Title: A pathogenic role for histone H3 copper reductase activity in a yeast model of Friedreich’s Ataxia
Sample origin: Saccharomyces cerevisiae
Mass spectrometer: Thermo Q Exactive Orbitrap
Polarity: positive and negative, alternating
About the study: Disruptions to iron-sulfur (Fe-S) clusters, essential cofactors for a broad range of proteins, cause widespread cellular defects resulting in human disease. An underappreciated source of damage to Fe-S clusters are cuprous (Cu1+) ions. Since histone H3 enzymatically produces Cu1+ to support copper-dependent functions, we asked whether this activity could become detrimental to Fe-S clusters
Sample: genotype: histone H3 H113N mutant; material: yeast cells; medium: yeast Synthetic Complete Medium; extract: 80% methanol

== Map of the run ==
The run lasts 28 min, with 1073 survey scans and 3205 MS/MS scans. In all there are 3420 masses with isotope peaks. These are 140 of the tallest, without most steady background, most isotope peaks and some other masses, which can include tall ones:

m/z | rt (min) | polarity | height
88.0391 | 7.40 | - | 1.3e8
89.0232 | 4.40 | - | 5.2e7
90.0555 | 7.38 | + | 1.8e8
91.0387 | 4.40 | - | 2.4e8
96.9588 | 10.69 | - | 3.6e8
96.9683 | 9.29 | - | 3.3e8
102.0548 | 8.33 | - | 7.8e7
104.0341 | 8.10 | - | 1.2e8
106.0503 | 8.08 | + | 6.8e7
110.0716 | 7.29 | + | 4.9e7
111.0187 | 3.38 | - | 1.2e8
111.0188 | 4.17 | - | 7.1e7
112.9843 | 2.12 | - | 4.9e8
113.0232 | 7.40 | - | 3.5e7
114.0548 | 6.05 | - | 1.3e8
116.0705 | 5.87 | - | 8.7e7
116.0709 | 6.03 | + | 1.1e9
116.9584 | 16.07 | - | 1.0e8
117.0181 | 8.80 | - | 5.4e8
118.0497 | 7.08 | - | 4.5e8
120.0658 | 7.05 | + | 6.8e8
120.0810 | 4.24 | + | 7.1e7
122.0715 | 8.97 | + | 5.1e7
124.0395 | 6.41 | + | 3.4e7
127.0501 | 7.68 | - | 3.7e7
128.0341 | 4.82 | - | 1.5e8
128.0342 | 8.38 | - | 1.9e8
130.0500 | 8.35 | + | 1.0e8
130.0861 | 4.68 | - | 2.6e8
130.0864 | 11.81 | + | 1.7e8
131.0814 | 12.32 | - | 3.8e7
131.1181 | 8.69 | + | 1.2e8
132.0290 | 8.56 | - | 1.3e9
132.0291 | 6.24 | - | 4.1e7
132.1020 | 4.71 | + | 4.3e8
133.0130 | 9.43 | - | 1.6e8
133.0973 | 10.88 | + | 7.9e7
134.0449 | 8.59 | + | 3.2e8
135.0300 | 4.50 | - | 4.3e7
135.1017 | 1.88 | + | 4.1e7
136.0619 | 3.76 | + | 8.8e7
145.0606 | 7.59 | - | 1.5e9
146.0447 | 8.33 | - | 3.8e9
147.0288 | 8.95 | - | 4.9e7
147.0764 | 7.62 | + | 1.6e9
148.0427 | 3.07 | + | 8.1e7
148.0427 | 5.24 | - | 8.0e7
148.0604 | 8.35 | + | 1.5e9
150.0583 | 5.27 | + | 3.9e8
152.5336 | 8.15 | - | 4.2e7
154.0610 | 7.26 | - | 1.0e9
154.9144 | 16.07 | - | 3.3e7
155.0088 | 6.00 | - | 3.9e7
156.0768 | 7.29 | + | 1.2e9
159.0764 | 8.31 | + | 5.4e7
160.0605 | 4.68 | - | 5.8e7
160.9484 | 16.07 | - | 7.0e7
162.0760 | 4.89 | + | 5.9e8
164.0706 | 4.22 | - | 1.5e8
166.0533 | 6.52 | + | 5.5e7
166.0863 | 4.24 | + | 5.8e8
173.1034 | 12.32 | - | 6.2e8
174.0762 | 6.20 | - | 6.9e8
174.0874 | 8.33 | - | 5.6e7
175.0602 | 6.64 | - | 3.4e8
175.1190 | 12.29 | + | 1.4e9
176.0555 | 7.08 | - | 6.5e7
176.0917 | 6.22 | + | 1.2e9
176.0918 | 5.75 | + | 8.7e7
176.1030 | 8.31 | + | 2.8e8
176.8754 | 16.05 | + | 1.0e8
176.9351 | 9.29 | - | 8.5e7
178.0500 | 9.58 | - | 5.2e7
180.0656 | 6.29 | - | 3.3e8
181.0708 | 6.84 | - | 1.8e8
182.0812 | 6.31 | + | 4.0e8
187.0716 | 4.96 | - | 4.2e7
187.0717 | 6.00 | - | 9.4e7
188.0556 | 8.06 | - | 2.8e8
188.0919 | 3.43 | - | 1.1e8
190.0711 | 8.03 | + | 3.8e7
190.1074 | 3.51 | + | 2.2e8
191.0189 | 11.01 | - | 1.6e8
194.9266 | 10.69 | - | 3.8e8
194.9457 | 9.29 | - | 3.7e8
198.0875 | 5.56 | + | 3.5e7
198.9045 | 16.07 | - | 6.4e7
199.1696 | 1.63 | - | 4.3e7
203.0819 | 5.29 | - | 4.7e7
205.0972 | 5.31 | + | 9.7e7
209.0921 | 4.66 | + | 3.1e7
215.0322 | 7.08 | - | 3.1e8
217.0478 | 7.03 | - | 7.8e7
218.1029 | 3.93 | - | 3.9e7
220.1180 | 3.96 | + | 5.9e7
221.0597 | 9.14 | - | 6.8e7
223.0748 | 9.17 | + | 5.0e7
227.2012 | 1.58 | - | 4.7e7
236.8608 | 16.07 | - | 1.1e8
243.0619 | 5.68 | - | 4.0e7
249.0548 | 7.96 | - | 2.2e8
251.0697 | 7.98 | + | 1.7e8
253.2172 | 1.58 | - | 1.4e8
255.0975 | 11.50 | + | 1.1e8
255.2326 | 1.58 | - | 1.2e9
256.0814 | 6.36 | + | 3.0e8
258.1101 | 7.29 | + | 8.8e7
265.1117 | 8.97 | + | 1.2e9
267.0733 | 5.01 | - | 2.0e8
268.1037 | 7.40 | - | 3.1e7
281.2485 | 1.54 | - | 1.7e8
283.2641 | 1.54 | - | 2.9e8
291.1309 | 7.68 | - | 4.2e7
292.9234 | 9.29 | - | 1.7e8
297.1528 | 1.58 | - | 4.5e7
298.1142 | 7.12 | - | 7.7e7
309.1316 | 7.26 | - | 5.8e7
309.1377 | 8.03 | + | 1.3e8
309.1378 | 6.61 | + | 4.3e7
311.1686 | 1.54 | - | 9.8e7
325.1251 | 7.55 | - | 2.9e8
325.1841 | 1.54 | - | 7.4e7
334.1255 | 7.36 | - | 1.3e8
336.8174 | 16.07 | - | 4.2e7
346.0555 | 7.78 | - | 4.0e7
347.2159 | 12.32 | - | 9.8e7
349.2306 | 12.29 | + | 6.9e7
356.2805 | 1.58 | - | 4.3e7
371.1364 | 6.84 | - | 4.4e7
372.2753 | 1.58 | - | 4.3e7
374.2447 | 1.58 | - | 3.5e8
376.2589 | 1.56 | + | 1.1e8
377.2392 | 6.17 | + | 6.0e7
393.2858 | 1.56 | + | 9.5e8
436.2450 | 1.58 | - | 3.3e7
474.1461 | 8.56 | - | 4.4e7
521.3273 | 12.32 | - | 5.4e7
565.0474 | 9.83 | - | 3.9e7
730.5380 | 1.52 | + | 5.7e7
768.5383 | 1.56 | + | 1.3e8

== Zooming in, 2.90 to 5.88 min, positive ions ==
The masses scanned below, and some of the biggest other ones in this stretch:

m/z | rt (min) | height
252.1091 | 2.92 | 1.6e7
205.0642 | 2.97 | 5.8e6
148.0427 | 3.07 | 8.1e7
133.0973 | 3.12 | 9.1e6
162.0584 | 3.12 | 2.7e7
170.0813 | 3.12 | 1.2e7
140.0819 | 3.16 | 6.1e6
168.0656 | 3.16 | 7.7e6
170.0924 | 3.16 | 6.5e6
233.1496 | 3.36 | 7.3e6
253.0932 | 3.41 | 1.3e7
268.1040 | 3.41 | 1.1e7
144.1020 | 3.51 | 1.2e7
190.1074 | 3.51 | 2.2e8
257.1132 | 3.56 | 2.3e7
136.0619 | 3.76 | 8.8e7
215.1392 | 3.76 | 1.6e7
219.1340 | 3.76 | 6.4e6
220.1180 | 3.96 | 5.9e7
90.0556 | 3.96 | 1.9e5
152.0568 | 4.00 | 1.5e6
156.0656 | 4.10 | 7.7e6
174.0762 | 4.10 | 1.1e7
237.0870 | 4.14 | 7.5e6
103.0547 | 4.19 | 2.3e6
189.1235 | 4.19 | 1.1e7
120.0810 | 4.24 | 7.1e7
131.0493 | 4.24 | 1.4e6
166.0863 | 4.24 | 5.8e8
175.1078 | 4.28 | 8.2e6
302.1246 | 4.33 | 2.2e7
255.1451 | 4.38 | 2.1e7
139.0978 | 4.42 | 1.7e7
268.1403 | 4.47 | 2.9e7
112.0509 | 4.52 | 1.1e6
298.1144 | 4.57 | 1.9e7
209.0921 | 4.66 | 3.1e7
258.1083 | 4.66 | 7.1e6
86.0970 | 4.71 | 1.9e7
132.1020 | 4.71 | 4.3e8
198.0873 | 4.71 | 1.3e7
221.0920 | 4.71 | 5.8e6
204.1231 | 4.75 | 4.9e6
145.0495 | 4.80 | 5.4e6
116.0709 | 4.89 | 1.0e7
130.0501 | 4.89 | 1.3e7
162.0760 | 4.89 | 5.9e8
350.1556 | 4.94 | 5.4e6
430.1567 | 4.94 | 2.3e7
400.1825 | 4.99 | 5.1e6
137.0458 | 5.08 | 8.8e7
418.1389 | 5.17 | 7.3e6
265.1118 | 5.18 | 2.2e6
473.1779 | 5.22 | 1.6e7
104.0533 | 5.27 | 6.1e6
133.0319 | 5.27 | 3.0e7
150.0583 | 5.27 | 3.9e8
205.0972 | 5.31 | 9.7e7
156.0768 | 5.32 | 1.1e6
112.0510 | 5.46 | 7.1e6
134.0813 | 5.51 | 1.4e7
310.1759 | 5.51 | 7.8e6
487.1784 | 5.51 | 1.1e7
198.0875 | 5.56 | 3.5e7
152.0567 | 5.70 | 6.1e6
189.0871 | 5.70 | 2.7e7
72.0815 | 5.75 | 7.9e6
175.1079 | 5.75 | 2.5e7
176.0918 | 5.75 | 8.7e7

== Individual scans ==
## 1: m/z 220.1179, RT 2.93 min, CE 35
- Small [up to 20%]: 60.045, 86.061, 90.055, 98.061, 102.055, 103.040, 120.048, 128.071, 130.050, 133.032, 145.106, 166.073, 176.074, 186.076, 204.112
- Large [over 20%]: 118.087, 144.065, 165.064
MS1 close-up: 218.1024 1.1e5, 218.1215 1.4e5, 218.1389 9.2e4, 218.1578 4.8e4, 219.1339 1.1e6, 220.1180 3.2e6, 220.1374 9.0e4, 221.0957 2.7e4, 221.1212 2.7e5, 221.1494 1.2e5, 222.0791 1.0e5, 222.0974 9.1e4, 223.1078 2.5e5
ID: Ion formula probably C9H18NO5+. (p = 0.84).
Structure candidates for C9H17NO5 [M+H]+, most likely first: pantothenic acid, CC(C)(CO)C(O)C(=O)NCCC(=O)O: 11%; COC(=O)C(CO)NC(=O)OC(C)(C)C: 4%; none of these: 85%

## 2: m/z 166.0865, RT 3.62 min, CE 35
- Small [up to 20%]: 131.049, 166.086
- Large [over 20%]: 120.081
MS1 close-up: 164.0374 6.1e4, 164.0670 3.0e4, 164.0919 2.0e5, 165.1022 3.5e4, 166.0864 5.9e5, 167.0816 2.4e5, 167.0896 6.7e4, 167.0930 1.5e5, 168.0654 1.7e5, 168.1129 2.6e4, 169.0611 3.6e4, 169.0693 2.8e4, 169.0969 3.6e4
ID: Losses from the precursor: CH2O2 to 120.081. Likely Phenylalanine, NC(Cc1ccccc1)C(=O)O or a close isomer (C9H11NO2, [M+H]+). (p = 0.74).
Structure candidates for C9H11NO2 [M+H]+, most likely first: Phenylalanine, NC(Cc1ccccc1)C(=O)O: 47%; none of these: 53%

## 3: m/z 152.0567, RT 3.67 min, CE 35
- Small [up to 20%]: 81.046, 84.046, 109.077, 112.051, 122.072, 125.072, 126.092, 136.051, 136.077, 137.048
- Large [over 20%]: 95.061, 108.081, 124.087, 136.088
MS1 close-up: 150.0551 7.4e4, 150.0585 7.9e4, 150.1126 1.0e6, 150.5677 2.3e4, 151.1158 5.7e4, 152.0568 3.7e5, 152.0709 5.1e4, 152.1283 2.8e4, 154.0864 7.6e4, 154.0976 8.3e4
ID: Fragments with one fitting formula: 95.061 C5H7N2+, 81.046 C4H5N2+.

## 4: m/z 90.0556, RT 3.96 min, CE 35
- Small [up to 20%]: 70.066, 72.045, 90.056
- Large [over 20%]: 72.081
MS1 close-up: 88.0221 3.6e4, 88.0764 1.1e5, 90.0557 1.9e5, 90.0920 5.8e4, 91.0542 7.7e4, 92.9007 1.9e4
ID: The ion is C3H8NO2+. Some main peaks are unassigned, so the spectrum may be mixed.

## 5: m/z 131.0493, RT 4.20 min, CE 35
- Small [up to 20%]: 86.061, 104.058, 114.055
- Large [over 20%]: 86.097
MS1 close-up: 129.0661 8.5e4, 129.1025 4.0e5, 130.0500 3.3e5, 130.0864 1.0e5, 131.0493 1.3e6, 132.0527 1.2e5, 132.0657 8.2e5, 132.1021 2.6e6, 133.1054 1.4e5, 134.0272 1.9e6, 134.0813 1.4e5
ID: Unassigned.

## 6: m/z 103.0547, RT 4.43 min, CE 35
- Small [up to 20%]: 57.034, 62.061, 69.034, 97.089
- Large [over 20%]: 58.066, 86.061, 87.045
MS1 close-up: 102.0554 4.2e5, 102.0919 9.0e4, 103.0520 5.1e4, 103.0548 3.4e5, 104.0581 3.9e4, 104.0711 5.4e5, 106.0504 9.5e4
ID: Ion formula probably C8H7+. Possibly formed in the source. Some main peaks are unassigned, so the spectrum may be mixed.

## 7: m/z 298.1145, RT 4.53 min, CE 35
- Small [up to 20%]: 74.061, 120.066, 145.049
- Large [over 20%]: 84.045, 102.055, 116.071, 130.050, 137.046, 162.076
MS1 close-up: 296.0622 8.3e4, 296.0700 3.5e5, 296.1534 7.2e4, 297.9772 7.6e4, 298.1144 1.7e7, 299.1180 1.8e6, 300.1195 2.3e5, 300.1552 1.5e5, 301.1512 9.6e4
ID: Fragments with one fitting formula: 130.050 C5H8NO3+, 116.071 C5H10NO2+, 102.055 C4H8NO2+, 84.045 C4H6NO+. Commonly read as 84.045 (glutamate or glutamine fragment), though other structures fit.

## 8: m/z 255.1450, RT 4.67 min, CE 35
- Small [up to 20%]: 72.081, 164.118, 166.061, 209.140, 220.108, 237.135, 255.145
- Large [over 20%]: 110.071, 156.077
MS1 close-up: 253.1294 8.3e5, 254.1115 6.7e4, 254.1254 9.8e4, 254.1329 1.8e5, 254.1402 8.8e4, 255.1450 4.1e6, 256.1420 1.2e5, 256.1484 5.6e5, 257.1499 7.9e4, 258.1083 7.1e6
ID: Peaks explained: 237.135 C11H17N4O2+, 209.140 C10H17N4O+, 166.061 C7H8N3O2+, 156.077 C6H10N3O2+, 110.071 C5H8N3+, 72.081 C4H10N+. Tentatively valylhistidine, CC(C)C(N)C(=O)NC(Cc1cnc[nH]1)C(=O)O or a related isomer (C11H18N4O3, [M+H]+). (p = 0.52). Class: Carboxylic acids and derivatives.
Structure candidates for C11H18N4O3 [M+H]+, most likely first: valylhistidine, CC(C)C(N)C(=O)NC(Cc1cnc[nH]1)C(=O)O: 42%; none of these: 58%

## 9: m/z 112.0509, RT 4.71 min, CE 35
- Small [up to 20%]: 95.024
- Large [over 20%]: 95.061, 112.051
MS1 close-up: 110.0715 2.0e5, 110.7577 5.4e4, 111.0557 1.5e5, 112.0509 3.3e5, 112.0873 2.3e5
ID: Likely formula C4H5N3O ([M+H]+, ion C4H6N3O+). Some main peaks are unassigned, so the spectrum may be mixed.

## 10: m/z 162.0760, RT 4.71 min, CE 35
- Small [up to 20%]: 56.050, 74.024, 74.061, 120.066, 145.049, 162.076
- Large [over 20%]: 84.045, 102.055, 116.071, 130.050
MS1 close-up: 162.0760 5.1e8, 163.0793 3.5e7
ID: Putatively Glutamic acid gamma methyl ester (C6H11NO4, [M+H]+): COC(=O)CCC(N)C(=O)O

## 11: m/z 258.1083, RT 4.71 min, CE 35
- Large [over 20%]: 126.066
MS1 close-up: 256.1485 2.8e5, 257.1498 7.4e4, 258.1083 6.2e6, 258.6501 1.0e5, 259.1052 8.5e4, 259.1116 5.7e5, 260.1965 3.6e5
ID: The ion is C10H16N3O5+. (p = 0.92).
Structure candidates for C10H15N3O5 [M+H]+, most likely first: 5-Methylcytidine, Cc1cn(C2OC(CO)C(O)C2O)c(=O)nc1N: 33%; none of these: 67%

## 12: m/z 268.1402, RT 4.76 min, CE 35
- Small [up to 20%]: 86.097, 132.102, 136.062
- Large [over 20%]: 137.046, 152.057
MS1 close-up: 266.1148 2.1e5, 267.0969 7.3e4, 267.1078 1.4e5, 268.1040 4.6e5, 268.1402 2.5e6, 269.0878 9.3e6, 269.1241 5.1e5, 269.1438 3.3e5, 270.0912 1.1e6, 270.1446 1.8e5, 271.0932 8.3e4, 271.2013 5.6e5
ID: Likely formula C11H17N5O3 ([M+H]+, ion C11H18N5O3+). (p = 0.89)

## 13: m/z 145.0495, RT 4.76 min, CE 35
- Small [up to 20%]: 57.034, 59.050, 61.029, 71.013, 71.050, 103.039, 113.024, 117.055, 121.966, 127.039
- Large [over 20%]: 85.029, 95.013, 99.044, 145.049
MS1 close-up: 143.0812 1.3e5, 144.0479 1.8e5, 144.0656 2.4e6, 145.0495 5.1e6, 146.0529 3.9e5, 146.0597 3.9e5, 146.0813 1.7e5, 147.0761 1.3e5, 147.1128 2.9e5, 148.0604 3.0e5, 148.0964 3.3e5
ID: Appears at about the same time as scan 10, and together they fit one molecule, C6H11NO4, as [M+H]+ there and [M+H-NH3]+ here. That would make the ion C6H9O4+.

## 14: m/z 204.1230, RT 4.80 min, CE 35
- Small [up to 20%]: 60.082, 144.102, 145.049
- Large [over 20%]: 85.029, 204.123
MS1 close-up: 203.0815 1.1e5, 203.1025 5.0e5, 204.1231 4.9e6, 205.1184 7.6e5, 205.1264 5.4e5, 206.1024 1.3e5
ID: Fragments: 145.049 C6H9O4+, 85.029 C4H5O2+. The ion is C9H18NO4+. (p = 1.00) Class: Carboxylic acids and derivatives.

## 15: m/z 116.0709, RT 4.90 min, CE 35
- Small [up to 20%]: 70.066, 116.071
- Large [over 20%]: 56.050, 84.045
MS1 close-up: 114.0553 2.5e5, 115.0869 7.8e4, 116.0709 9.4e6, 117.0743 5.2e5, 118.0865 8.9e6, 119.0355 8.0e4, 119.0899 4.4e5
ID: Comes out with scan 10, whose fragments include this mass, so it may be a piece broken off in the ion source. From this scan alone: Losses from the precursor: CH4O to 84.045, C2H4O2 to 56.050. Likely formula C5H9NO2 ([M+H]+, ion C5H10NO2+). (p = 0.90).
Structure candidates for C5H9NO2 [M+H]+, most likely first: 2-methoxy-3,4-dihydro-2H-pyrrol-5-ol, COC1CCC(O)=N1: 23%; none of these: 77%

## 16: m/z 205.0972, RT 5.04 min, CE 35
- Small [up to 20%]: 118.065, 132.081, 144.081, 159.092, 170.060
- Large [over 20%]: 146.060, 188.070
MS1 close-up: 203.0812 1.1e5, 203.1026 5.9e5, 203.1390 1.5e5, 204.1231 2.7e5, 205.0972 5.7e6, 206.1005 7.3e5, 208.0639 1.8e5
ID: Neutral formula C11H12N2O2 ([M+H]+); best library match Tryptophan, SMILES NC(Cc1c[nH]c2ccccc12)C(=O)O. The isomer O=C(O)CNCc1c[nH]c2ccccc12 fits about as well.

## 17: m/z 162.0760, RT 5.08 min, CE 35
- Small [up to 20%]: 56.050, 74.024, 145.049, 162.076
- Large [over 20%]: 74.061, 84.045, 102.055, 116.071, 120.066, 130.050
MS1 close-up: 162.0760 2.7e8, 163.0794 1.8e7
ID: The ion is C6H12NO4+. (p = 1.00)

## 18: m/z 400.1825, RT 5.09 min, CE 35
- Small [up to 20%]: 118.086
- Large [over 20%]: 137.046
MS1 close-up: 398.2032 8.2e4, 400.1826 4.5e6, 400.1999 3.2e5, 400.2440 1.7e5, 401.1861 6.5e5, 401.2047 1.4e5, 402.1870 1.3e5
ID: Fragments with one fitting formula: 118.086 C5H12NO2+.

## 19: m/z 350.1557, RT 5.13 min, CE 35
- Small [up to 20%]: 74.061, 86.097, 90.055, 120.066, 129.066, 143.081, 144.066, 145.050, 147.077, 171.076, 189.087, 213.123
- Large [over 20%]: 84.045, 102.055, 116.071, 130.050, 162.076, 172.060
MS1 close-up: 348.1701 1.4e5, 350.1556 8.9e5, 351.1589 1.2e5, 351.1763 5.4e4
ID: Ion formula probably C13H24N3O8+. (p = 0.54)

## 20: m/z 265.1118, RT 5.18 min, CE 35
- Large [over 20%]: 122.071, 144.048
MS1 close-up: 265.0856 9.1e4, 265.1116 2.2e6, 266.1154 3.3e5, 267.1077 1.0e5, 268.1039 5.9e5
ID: Peaks explained: 144.048 C6H10NOS+, 122.071 C6H8N3+. Ion formula probably C12H17N4OS+. (p = 0.80)

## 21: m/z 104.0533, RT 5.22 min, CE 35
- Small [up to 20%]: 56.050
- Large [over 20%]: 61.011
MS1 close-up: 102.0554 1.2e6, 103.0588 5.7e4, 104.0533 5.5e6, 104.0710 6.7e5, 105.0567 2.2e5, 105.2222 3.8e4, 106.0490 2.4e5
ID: The ion is C4H10NS+. Possibly formed in the source. (p = 1.00)

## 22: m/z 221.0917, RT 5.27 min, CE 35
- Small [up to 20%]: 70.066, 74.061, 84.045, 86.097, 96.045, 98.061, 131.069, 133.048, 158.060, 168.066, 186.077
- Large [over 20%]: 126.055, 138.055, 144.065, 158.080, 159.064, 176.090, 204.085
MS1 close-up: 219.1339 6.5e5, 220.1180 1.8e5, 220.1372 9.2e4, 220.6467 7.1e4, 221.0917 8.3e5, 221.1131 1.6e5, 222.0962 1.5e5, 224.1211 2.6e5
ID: Ion formula probably C11H13N2O3+. This spectrum alone may not be enough to confirm it. (p = 0.65).
Structure candidates for C11H12N2O3 [M+H]+, most likely first: Oxindolylalanine, NC(CC1C(=O)Nc2ccccc21)C(=O)O: 35%; none of these: 65%

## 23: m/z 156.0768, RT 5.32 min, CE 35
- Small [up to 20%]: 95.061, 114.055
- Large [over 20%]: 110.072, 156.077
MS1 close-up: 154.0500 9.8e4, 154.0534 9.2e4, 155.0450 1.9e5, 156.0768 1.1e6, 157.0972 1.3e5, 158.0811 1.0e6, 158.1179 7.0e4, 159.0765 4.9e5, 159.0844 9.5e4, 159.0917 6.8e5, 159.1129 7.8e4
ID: Fragments: 110.072 C5H8N3+, 95.061 C5H7N2+. The ion is C6H10N3O2+. Possibly formed in the source. (p = 1.00)

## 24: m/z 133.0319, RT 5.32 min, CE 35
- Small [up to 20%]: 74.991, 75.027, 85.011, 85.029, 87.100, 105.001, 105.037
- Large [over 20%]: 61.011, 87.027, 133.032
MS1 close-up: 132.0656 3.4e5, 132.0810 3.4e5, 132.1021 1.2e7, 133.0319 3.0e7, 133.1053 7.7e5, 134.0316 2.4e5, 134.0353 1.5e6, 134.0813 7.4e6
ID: Likely formula C5H8O2S ([M+H]+, ion C5H9O2S+). (p = 0.93).
Structure candidates for C5H8O2S [M+H]+, most likely first: 3-methylsulfanyloxolan-2-one, CSC1CCOC1=O: 42%; none of these: 58%

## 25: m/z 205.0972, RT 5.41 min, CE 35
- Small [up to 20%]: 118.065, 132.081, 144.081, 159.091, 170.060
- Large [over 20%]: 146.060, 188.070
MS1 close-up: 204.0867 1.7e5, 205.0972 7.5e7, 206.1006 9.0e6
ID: Neutral losses: H3N (ammonia) to 188.070, CH2O2 (formic acid (or H2O + CO)) to 159.091. Diagnostic: 159.091 tryptophan immonium. Neutral formula C11H12N2O2 ([M+H]+); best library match Tryptophan, SMILES NC(Cc1c[nH]c2ccccc12)C(=O)O. Could also be O=C(O)CNCc1c[nH]c2ccccc12.

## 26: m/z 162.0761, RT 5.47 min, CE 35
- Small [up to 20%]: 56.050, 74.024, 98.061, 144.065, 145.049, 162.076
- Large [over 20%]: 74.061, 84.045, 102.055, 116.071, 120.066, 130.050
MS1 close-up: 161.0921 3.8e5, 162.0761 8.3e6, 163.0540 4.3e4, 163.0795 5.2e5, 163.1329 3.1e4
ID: Likely formula C6H11NO4 ([M+H]+, ion C6H12NO4+). (p = 0.99).
Structure candidates for C6H11NO4 [M+H]+, most likely first: Glutamic acid gamma methyl ester, COC(=O)CCC(N)C(=O)O: 7%; N-acetyl-threonine, CC(=O)NC(C(=O)O)C(C)O: 5%; O-acetyl-threonine, CC(=O)OC(C)C(N)C(=O)O: 5%; none of these: 83%

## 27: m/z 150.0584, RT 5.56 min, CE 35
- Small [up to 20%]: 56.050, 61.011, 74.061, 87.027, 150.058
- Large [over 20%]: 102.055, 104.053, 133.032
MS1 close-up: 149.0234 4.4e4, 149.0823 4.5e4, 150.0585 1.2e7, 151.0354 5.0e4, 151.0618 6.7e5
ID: Fragment formulas: 133.032 C5H9O2S+, 104.053 C4H10NS+, 102.055 C4H8NO2+, 56.050 C3H6N+. [M+H]+ of Methionine (C5H11NO2S); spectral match. CSCCC(N)C(=O)O

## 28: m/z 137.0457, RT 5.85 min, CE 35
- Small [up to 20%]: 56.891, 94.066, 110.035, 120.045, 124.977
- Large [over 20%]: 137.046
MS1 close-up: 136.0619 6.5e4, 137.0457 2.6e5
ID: Likely formula C5H4N4O ([M+H]+, ion C5H5N4O+).

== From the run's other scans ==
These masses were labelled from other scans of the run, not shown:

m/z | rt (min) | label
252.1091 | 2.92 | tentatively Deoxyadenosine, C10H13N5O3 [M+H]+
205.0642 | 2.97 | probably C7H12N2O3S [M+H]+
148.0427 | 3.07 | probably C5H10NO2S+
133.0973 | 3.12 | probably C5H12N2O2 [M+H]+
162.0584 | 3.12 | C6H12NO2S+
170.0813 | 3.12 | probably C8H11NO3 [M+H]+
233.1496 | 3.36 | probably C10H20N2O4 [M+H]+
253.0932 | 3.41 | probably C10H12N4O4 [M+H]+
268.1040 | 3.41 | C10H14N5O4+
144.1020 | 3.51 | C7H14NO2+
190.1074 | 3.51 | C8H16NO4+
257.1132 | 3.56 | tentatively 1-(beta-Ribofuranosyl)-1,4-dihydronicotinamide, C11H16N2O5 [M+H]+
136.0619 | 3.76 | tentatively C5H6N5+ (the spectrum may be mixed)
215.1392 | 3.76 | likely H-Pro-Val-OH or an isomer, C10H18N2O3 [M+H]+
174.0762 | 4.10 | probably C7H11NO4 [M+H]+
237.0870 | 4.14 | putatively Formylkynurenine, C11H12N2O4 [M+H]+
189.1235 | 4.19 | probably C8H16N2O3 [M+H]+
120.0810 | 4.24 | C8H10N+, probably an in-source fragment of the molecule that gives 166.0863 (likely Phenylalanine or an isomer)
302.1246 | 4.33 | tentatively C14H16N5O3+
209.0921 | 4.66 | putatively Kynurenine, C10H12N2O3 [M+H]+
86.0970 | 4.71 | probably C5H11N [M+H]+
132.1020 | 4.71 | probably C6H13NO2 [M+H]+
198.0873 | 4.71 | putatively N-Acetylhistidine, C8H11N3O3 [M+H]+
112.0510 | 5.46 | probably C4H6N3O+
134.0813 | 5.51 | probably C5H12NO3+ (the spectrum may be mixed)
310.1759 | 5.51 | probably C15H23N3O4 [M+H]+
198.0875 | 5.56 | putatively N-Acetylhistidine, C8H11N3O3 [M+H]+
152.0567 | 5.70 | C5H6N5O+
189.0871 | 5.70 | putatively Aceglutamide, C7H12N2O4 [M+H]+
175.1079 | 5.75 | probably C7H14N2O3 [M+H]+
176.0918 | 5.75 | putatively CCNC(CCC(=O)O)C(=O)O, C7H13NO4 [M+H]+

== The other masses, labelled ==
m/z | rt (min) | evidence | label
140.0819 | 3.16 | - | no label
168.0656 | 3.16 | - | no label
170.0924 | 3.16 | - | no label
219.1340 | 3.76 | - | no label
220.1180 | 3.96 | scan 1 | tentatively C9H18NO5+
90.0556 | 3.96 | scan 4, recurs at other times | probably C3H8NO2+ (the spectrum may be mixed) (perhaps background, or a peak's tail)
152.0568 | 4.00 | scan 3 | no label
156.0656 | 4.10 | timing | probably [M+H-H2O]+ of the molecule that gives 174.0762 (C7H11NO4)
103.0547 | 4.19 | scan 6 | tentatively C8H7+ (the spectrum may be mixed)
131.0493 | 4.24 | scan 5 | no label
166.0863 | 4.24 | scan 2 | likely Phenylalanine or an isomer, C9H11NO2 [M+H]+
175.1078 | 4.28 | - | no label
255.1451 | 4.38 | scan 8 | tentatively valylhistidine or an isomer, C11H18N4O3 [M+H]+
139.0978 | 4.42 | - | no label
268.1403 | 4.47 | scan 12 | probably C11H17N5O3 [M+H]+
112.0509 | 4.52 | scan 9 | probably C4H5N3O [M+H]+ (the spectrum may be mixed)
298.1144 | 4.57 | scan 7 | no label
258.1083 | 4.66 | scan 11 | C10H16N3O5+
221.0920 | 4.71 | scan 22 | tentatively C11H13N2O3+
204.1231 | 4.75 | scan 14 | C9H18NO4+
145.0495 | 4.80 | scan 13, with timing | probably [M+H-NH3]+ of the molecule that gives 162.0760 (putatively Glutamic acid gamma methyl ester)
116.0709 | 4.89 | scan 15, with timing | C5H10NO2+, probably an in-source fragment of the molecule that gives 162.0760 (putatively Glutamic acid gamma methyl ester)
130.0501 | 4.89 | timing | probably an in-source fragment of the molecule that gives 162.0760 (putatively Glutamic acid gamma methyl ester)
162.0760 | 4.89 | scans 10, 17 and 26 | putatively Glutamic acid gamma methyl ester, C6H11NO4 [M+H]+
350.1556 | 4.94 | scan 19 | tentatively C13H24N3O8+
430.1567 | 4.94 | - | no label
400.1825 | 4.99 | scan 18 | no label
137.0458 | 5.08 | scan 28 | probably C5H4N4O [M+H]+
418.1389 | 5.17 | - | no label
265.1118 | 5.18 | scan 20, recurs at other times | tentatively C12H17N4OS+ (perhaps background, or a peak's tail)
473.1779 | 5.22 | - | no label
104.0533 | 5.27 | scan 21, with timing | C4H10NS+, probably an in-source fragment of the molecule that gives 150.0583 (putatively Methionine)
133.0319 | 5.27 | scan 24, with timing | probably [M+H-NH3]+ of the molecule that gives 150.0583 (putatively Methionine)
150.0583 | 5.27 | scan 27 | putatively Methionine, C5H11NO2S [M+H]+
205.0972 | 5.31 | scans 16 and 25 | putatively Tryptophan or an isomer, C11H12N2O2 [M+H]+
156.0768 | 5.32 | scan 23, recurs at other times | C6H10N3O2+ (perhaps background, or a peak's tail)
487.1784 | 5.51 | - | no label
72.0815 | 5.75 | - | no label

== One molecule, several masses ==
- At 4.10 min, 2 masses probably come from one molecule, C7H11NO4: 174.0762 [M+H]+ and 156.0656 [M+H-H2O]+.
- At 4.24 min, 2 masses probably come from one molecule, likely Phenylalanine or an isomer (C9H11NO2): 166.0863 [M+H]+ and 120.0810 fragment.
- At 4.89 min, 4 masses probably come from one molecule, putatively Glutamic acid gamma methyl ester (C6H11NO4): 162.0760 [M+H]+, 145.0495 [M+H-NH3]+, 116.0709 fragment and 130.0501 fragment.
- At 5.27 min, 3 masses probably come from one molecule, putatively Methionine (C5H11NO2S): 150.0583 [M+H]+, 133.0319 [M+H-NH3]+ and 104.0533 fragment.